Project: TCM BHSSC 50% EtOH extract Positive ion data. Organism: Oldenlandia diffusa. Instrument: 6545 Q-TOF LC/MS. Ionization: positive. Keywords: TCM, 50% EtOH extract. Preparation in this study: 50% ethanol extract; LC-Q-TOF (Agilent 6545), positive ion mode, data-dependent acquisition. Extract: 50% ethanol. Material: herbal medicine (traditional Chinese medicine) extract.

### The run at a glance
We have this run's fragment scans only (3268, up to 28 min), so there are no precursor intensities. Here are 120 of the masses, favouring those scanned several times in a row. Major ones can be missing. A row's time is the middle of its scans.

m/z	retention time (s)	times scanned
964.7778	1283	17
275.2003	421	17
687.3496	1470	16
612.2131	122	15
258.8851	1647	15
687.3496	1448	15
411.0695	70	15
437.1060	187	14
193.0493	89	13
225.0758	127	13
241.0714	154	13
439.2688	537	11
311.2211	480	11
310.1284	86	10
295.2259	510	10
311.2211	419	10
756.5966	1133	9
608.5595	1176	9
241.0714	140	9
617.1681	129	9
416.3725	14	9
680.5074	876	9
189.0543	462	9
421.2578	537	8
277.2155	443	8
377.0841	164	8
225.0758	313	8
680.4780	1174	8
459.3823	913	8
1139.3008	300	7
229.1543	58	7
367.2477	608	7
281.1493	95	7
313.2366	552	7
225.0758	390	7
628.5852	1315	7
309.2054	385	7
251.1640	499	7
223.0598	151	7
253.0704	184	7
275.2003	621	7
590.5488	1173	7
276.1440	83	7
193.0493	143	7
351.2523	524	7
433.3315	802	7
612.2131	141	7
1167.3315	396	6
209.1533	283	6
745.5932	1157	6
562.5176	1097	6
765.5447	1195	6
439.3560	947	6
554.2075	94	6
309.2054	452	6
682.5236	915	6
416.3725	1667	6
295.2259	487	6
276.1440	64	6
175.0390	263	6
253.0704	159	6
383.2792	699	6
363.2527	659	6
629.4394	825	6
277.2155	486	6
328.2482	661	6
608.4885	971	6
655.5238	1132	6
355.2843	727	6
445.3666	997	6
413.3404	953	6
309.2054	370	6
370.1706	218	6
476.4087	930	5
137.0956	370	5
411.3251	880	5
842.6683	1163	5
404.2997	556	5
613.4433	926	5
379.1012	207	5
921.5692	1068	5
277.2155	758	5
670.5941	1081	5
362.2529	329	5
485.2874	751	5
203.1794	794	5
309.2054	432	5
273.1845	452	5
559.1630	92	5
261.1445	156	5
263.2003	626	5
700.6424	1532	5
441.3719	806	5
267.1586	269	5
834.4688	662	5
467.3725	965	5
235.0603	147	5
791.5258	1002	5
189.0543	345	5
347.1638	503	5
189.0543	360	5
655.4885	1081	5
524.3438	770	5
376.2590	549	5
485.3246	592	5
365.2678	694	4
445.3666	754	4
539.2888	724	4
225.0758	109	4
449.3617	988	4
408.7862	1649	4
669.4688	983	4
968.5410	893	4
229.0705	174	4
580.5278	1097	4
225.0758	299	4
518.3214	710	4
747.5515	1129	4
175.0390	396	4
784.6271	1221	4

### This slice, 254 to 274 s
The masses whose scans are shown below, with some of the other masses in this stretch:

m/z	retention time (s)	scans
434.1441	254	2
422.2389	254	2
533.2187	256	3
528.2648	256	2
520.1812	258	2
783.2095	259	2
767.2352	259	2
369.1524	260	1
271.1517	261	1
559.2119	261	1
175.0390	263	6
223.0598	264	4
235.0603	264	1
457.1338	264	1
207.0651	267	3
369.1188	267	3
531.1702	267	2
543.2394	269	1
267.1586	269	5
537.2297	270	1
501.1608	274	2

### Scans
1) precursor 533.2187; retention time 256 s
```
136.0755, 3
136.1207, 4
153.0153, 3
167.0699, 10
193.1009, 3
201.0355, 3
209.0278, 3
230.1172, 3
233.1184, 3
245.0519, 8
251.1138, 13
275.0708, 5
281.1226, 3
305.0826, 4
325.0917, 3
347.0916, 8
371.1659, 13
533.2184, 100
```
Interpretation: Precursor loses C6H10O5 to 371.1659. Fragments with one fitting formula: 167.0699 C9H11O3+, 136.0755 C8H10NO+. Commonly read as 136.0755 (tyrosine immonium), though other structures fit. No formula scored well. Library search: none.

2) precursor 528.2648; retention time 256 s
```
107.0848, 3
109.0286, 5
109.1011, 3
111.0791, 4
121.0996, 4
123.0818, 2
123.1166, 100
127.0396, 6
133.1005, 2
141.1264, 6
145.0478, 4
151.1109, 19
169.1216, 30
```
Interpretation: Fragments with one fitting formula: 169.1216 C10H17O2+, 151.1109 C10H15O+, 141.1264 C9H17O+, 123.1166 C9H15+. No formula scored well. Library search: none.

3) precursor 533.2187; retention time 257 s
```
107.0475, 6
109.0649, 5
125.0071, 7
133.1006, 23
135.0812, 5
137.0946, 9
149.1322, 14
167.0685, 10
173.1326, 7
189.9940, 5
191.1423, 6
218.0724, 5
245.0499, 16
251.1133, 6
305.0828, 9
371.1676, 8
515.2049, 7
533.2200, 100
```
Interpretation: Fragments with one fitting formula: 149.1322 C11H17+. Candidate ion formulas, none certain: C27H32F3N4O2S+, score 0.14. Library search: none.

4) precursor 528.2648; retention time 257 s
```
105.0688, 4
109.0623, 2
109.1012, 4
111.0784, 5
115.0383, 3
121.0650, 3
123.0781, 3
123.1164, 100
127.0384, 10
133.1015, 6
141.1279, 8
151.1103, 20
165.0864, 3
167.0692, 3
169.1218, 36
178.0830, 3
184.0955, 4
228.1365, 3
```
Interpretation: Fragments with one fitting formula: 169.1218 C10H17O2+, 127.0384 C6H7O3+, 123.1164 C9H15+. No formula scored well. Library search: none.

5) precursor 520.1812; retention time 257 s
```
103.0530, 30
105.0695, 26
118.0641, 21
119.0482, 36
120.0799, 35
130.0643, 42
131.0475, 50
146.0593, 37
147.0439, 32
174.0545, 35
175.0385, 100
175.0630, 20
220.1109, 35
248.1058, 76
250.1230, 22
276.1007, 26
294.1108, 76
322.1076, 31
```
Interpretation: Fragments with one fitting formula: 130.0643 C9H8N+, 120.0799 C8H10N+, 118.0641 C8H8N+, 105.0695 C8H9+. Commonly read as 130.0643 (indole methylene), 120.0799 (phenylalanine immonium), though other structures fit. No formula scored well. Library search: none.

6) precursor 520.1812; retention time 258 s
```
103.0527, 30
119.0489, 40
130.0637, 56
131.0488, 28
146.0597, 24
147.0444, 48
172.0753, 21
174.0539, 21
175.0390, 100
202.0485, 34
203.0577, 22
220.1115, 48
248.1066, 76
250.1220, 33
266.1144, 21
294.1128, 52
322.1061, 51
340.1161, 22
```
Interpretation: Precursor loses C6H12O6 to 340.1161. No formula scored well. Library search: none.

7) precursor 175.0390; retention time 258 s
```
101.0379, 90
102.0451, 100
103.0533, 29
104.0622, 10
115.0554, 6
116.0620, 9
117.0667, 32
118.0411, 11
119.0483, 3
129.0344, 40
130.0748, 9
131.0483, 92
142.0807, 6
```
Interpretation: Ion formula C10H7O3+; adduct and structure open. (p = 0.98).
Fragment ions:
- 131.0483 C9H7O+ loss of CO2
- 118.0411 C8H6O+•
- 103.0533 C8H7+ loss of C2O3
- 102.0451 C8H6+•
- 101.0379 C8H5+ loss of C2H2O3

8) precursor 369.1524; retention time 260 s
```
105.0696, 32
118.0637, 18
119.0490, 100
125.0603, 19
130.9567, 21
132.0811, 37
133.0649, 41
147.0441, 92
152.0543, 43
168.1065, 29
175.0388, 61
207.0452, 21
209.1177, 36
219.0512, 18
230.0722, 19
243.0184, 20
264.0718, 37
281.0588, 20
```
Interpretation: Fragments with one fitting formula: 105.0696 C8H9+. No formula scored well. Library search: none.

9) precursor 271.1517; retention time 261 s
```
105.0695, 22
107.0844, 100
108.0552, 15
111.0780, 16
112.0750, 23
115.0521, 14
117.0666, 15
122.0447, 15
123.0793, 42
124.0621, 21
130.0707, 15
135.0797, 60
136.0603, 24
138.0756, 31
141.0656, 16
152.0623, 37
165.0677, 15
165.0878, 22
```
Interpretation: Fragments with one fitting formula: 135.0797 C9H11O+, 112.0750 C6H10NO+, 108.0552 C5H6N3+, 107.0844 C8H11+, 105.0695 C8H9+. No formula scored well. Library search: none.

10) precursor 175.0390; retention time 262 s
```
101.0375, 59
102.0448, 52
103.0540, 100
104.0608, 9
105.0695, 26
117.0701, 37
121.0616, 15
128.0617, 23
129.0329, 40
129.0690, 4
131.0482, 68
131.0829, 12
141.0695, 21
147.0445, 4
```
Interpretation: Ion formula probably C10H7O3+. Possibly formed in the source. (p = 0.75).
Fragment ions:
- 131.0482 C9H7O+ loss of CO2
- 129.0329 C9H5O+ loss of CH2O2
- 103.0540 C8H7+ loss of C2O3
- 101.0375 C8H5+ loss of C2H2O3

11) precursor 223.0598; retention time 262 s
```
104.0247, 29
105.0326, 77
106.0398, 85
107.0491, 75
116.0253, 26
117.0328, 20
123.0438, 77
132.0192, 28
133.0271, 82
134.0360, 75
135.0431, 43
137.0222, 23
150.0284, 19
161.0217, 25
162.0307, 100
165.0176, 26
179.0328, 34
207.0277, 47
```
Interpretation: Putatively Isofraxidin (C11H10O5, [M+H]+): COc1cc2ccc(=O)oc2c(OC)c1O. Belongs to Phenylpropanoids and polyketides / Coumarins and derivatives.
Fragment ions:
- 207.0277 C10H7O5+ loss of CH4
- 179.0328 C9H7O4+ loss of C2H4O
- 165.0176 C8H5O4+ loss of C3H6O
- 162.0307 C9H6O3+•
- 161.0217 C9H5O3+ loss of C2H6O2
- 137.0222 C7H5O3+ loss of C4H6O2
- 135.0431 C8H7O2+ loss of C3H4O3
- 134.0360 C8H6O2+•
- 133.0271 C8H5O2+ loss of C3H6O3
- 123.0438 C7H7O2+
- 107.0491 C7H7O+
- 105.0326 C7H5O+
- 104.0247 C7H4O+•

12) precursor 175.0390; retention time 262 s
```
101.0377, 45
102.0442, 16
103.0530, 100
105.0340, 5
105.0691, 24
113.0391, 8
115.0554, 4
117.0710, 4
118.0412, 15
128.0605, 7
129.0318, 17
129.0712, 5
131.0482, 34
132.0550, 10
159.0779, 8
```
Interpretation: Ion formula probably C10H7O3+. Possibly formed in the source. (p = 0.76).
Fragment ions:
- 131.0482 C9H7O+ loss of CO2
- 118.0412 C8H6O+•
- 103.0530 C8H7+ loss of C2O3
- 101.0377 C8H5+ loss of C2H2O3

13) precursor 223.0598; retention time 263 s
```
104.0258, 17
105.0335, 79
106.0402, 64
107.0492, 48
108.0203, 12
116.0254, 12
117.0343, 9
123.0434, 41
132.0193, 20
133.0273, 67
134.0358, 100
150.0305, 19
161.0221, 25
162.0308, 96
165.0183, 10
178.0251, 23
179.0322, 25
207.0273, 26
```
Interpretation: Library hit: Isofraxidin; C11H10O5; [M+H]+; COc1cc2ccc(=O)oc2c(OC)c1O. Compound class: Coumarins and derivatives.
Fragment ions:
- 207.0273 C10H7O5+ loss of CH4
- 179.0322 C9H7O4+ loss of C2H4O
- 178.0251 C9H6O4+•
- 162.0308 C9H6O3+•
- 161.0221 C9H5O3+ loss of C2H6O2
- 150.0305 C8H6O3+•
- 134.0358 C8H6O2+•
- 133.0273 C8H5O2+ loss of C3H6O3
- 123.0434 C7H7O2+
- 108.0203 C6H4O2+•
- 107.0492 C7H7O+
- 106.0402 C7H6O+•
- 105.0335 C7H5O+
- 104.0258 C7H4O+•

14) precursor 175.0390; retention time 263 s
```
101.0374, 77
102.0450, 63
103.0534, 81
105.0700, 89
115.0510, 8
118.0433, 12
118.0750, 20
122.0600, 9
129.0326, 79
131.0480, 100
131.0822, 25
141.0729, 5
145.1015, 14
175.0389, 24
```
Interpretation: Ion formula probably C10H7O3+. Possibly formed in the source. (p = 0.77).
Fragment ions:
- 175.0389 C10H7O3+ precursor
- 131.0480 C9H7O+ loss of CO2
- 129.0326 C9H5O+ loss of CH2O2
- 103.0534 C8H7+ loss of C2O3
- 102.0450 C8H6+•
- 101.0374 C8H5+ loss of C2H2O3

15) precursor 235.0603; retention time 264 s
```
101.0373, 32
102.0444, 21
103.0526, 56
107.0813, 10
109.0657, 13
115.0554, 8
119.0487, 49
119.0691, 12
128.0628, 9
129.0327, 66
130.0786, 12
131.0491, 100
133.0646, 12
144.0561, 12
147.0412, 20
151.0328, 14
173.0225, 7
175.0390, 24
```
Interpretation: Ion C12H11O5+, likely [M+H]+ of C12H10O5; structure open. (p = 0.71).
Fragment ions:
- 175.0390 C10H7O3+ loss of C2H4O2
- 144.0561 C10H8O+•
- 133.0646 C9H9O+
- 131.0491 C9H7O+
- 129.0327 C9H5O+
- 119.0487 C8H7O+
- 101.0373 C8H5+

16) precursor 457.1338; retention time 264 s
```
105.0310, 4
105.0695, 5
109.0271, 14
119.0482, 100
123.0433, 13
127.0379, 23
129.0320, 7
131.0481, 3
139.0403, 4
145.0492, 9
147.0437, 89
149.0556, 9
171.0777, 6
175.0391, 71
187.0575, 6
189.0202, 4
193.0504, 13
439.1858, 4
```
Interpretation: Ion C20H25O12+, likely [M+H]+ of C20H24O12; structure open. (p = 0.83).
Fragment ions:
- 175.0391 C10H7O3+
- 147.0437 C9H7O2+
- 145.0492 C6H9O4+
- 129.0320 C9H5O+
- 127.0379 C6H7O3+
- 123.0433 C7H7O2+
- 119.0482 C8H7O+
- 109.0271 C6H5O2+
- 105.0695 C8H9+

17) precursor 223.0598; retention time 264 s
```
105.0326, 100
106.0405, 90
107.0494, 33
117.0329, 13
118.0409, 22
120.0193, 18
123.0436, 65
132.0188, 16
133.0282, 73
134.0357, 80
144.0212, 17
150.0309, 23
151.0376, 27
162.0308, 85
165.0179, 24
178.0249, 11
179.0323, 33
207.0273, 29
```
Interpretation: Level 3: C11H10O5 | [M+H]+ | Isofraxidin or isomer | COc1cc2ccc(=O)oc2c(OC)c1O Could also be Fraxidin (COc1cc2ccc(=O)oc2c(O)c1OC). Class: Coumarins and derivatives.
Fragment ions:
- 207.0273 C10H7O5+ loss of CH4
- 179.0323 C9H7O4+ loss of C2H4O
- 178.0249 C9H6O4+•
- 165.0179 C8H5O4+ loss of C3H6O
- 162.0308 C9H6O3+•
- 150.0309 C8H6O3+•
- 134.0357 C8H6O2+•
- 133.0282 C8H5O2+ loss of C3H6O3
- 123.0436 C7H7O2+
- 120.0193 C7H4O2+•
- 118.0409 C8H6O+•
- 107.0494 C7H7O+
- 106.0405 C7H6O+•
- 105.0326 C7H5O+

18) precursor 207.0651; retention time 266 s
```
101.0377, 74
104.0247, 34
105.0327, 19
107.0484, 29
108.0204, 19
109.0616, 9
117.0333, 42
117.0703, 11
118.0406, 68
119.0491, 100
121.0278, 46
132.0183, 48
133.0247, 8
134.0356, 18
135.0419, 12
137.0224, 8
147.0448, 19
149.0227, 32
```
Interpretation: Ion C11H11O4+, likely [M+H]+ of C11H10O4; structure open. (p = 0.84).
Fragment ions:
- 149.0227 C8H5O3+ loss of C3H6O
- 137.0224 C7H5O3+ loss of C4H6O
- 134.0356 C8H6O2+•
- 121.0278 C7H5O2+ loss of C4H6O2
- 119.0491 C8H7O+ loss of C3H4O3
- 118.0406 C8H6O+•
- 117.0703 C9H9+ loss of C2H2O4
- 117.0333 C8H5O+ loss of C3H6O3
- 108.0204 C6H4O2+•
- 107.0484 C7H7O+
- 105.0327 C7H5O+
- 104.0247 C7H4O+•
- 101.0377 C8H5+

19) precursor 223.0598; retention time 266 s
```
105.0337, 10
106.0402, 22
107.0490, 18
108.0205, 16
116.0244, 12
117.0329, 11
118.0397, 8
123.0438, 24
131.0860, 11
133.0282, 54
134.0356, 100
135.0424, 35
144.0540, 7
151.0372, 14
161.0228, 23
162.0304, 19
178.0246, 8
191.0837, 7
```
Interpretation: [M+H]+ of C11H10O5; probably Isofraxidin, COc1cc2ccc(=O)oc2c(OC)c1O or a near isomer. (p = 0.78).
Fragment ions:
- 162.0304 C9H6O3+•
- 161.0228 C9H5O3+ loss of C2H6O2
- 135.0424 C8H7O2+ loss of C3H4O3
- 134.0356 C8H6O2+•
- 133.0282 C8H5O2+ loss of C3H6O3
- 123.0438 C7H7O2+
- 117.0329 C8H5O+
- 108.0205 C6H4O2+•
- 107.0490 C7H7O+
- 106.0402 C7H6O+•
- 105.0337 C7H5O+

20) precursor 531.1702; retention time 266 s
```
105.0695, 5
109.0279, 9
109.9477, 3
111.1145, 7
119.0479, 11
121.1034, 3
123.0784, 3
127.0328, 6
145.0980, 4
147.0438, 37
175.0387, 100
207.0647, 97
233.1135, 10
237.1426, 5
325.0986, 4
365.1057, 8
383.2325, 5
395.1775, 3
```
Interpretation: Ion formula C23H31O14+; adduct and structure open. (p = 1.00). Class: Cinnamic acids and derivatives.
Fragment ions:
- 365.1057 C14H21O11+
- 207.0647 C11H11O4+
- 175.0387 C10H7O3+
- 147.0438 C9H7O2+
- 119.0479 C8H7O+
- 109.0279 C6H5O2+
- 105.0695 C8H9+

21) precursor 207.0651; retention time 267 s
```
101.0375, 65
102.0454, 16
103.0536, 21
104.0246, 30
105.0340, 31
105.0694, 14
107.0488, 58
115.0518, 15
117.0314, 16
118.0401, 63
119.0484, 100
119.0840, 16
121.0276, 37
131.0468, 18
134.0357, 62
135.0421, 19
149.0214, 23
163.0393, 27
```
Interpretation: Ion C11H11O4+, likely [M+H]+ of C11H10O4; structure open. (p = 0.83).
Fragment ions:
- 134.0357 C8H6O2+•
- 121.0276 C7H5O2+ loss of C4H6O2
- 119.0840 C9H11+ loss of C2O4
- 119.0484 C8H7O+ loss of C3H4O3
- 118.0401 C8H6O+•
- 107.0488 C7H7O+
- 105.0694 C8H9+
- 104.0246 C7H4O+•
- 103.0536 C8H7+
- 102.0454 C8H6+•
- 101.0375 C8H5+

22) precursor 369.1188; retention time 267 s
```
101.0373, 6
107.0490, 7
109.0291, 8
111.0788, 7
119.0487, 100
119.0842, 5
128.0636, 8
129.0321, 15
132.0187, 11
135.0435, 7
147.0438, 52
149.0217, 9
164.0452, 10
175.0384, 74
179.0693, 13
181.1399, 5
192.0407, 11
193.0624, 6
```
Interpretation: Fragments with one fitting formula: 107.0490 C7H7O+. Candidate ion formulas, none certain: C18H17N4O5+, score 0.12. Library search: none.

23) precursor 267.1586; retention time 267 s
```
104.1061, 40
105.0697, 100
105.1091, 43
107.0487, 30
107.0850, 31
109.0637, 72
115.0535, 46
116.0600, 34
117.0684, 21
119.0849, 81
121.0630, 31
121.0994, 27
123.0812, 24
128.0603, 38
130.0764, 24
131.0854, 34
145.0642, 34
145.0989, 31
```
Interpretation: Ion formula C15H23O4+; adduct and structure open. (p = 1.00).
Fragment ions:
- 145.0642 C10H9O+
- 131.0854 C10H11+
- 130.0764 C10H10+•
- 119.0849 C9H11+
- 117.0684 C9H9+
- 115.0535 C9H7+
- 109.0637 C7H9O+
- 107.0850 C8H11+
- 107.0487 C7H7O+
- 105.0697 C8H9+

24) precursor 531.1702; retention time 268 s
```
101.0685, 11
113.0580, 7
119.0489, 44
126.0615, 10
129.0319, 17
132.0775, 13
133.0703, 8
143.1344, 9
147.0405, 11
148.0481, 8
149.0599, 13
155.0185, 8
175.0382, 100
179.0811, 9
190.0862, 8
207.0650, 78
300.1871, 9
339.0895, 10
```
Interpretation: Ion C23H31O14+, likely [M+H]+ of C23H30O14; structure open. (p = 0.78).
Fragment ions:
- 339.0895 C12H19O11+
- 207.0650 C11H11O4+
- 175.0382 C10H7O3+
- 149.0599 C9H9O2+
- 129.0319 C9H5O+
- 119.0489 C8H7O+

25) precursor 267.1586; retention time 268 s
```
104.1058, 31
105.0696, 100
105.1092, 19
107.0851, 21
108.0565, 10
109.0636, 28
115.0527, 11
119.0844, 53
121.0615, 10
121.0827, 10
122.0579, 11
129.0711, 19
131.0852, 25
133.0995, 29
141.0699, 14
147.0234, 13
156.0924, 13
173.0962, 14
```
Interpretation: Ion formula C15H23O4+; adduct and structure open. (p = 1.00).
Fragment ions:
- 173.0962 C12H13O+
- 156.0924 C12H12+•
- 141.0699 C11H9+
- 131.0852 C10H11+
- 119.0844 C9H11+
- 115.0527 C9H7+
- 109.0636 C7H9O+
- 108.0565 C7H8O+•
- 107.0851 C8H11+
- 105.0696 C8H9+

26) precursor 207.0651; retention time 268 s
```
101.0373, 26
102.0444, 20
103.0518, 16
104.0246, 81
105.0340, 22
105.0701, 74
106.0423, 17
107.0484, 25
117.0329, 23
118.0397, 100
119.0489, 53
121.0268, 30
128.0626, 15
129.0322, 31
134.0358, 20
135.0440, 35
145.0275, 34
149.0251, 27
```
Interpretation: Ion C11H11O4+, likely [M+H]+ of C11H10O4; structure open. (p = 0.83).
Fragment ions:
- 145.0275 C9H5O2+ loss of C2H6O2
- 135.0440 C8H7O2+ loss of C3H4O2
- 134.0358 C8H6O2+•
- 129.0322 C9H5O+ loss of C2H6O3
- 121.0268 C7H5O2+ loss of C4H6O2
- 119.0489 C8H7O+ loss of C3H4O3
- 118.0397 C8H6O+•
- 117.0329 C8H5O+ loss of C3H6O3
- 107.0484 C7H7O+
- 105.0701 C8H9+
- 104.0246 C7H4O+•
- 101.0373 C8H5+

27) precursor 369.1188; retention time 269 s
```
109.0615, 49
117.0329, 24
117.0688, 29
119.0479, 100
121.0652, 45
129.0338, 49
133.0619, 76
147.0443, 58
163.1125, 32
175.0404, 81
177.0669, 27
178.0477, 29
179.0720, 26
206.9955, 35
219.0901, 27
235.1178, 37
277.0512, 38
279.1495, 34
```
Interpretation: Fragments with one fitting formula: 117.0688 C9H9+. No formula scored well. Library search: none.

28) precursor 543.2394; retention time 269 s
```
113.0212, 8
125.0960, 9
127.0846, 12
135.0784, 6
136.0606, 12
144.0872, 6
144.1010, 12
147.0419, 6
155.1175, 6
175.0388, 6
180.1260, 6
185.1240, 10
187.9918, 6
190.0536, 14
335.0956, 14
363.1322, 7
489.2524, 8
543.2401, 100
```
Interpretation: Fragments with one fitting formula: 155.1175 C8H15N2O+, 144.1010 C7H14NO2+, 125.0960 C8H13O+. No formula scored well. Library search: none.

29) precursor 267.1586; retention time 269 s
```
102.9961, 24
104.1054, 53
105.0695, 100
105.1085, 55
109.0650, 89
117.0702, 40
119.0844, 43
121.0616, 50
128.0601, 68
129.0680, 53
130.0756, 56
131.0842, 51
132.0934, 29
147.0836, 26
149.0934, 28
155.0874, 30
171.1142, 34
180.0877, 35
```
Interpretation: Ion formula C15H23O4+; adduct and structure open. Some main peaks are unassigned, so the spectrum may be mixed.

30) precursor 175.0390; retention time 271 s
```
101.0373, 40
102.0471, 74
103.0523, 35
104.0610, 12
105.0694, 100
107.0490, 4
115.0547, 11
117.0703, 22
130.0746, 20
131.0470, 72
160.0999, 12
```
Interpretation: Ion formula probably C10H7O3+. The call may need more than this one scan. Some main peaks are unassigned, so the spectrum may be mixed.

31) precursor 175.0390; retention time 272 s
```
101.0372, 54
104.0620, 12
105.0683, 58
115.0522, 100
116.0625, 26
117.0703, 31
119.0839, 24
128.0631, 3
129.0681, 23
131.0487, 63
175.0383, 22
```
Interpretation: Ion formula probably C10H7O3+. Some main peaks are unassigned, so the spectrum may be mixed.

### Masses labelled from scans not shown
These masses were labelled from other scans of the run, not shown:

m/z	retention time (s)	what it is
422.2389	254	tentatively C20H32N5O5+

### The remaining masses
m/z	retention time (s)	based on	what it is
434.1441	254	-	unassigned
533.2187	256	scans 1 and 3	unassigned
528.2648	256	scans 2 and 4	unassigned
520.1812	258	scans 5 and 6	unassigned
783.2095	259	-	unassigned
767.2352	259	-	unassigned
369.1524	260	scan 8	unassigned
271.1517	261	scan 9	unassigned
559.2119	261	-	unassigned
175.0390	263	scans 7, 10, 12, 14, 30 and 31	C10H7O3+
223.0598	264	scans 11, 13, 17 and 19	putatively Isofraxidin, C11H10O5 [M+H]+
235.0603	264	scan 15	probably C12H10O5 [M+H]+
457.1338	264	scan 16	probably C20H24O12 [M+H]+
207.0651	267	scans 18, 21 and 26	probably C11H10O4 [M+H]+
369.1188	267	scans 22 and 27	unassigned
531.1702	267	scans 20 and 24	probably C23H30O14 [M+H]+
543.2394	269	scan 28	unassigned
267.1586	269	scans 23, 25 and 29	C15H23O4+
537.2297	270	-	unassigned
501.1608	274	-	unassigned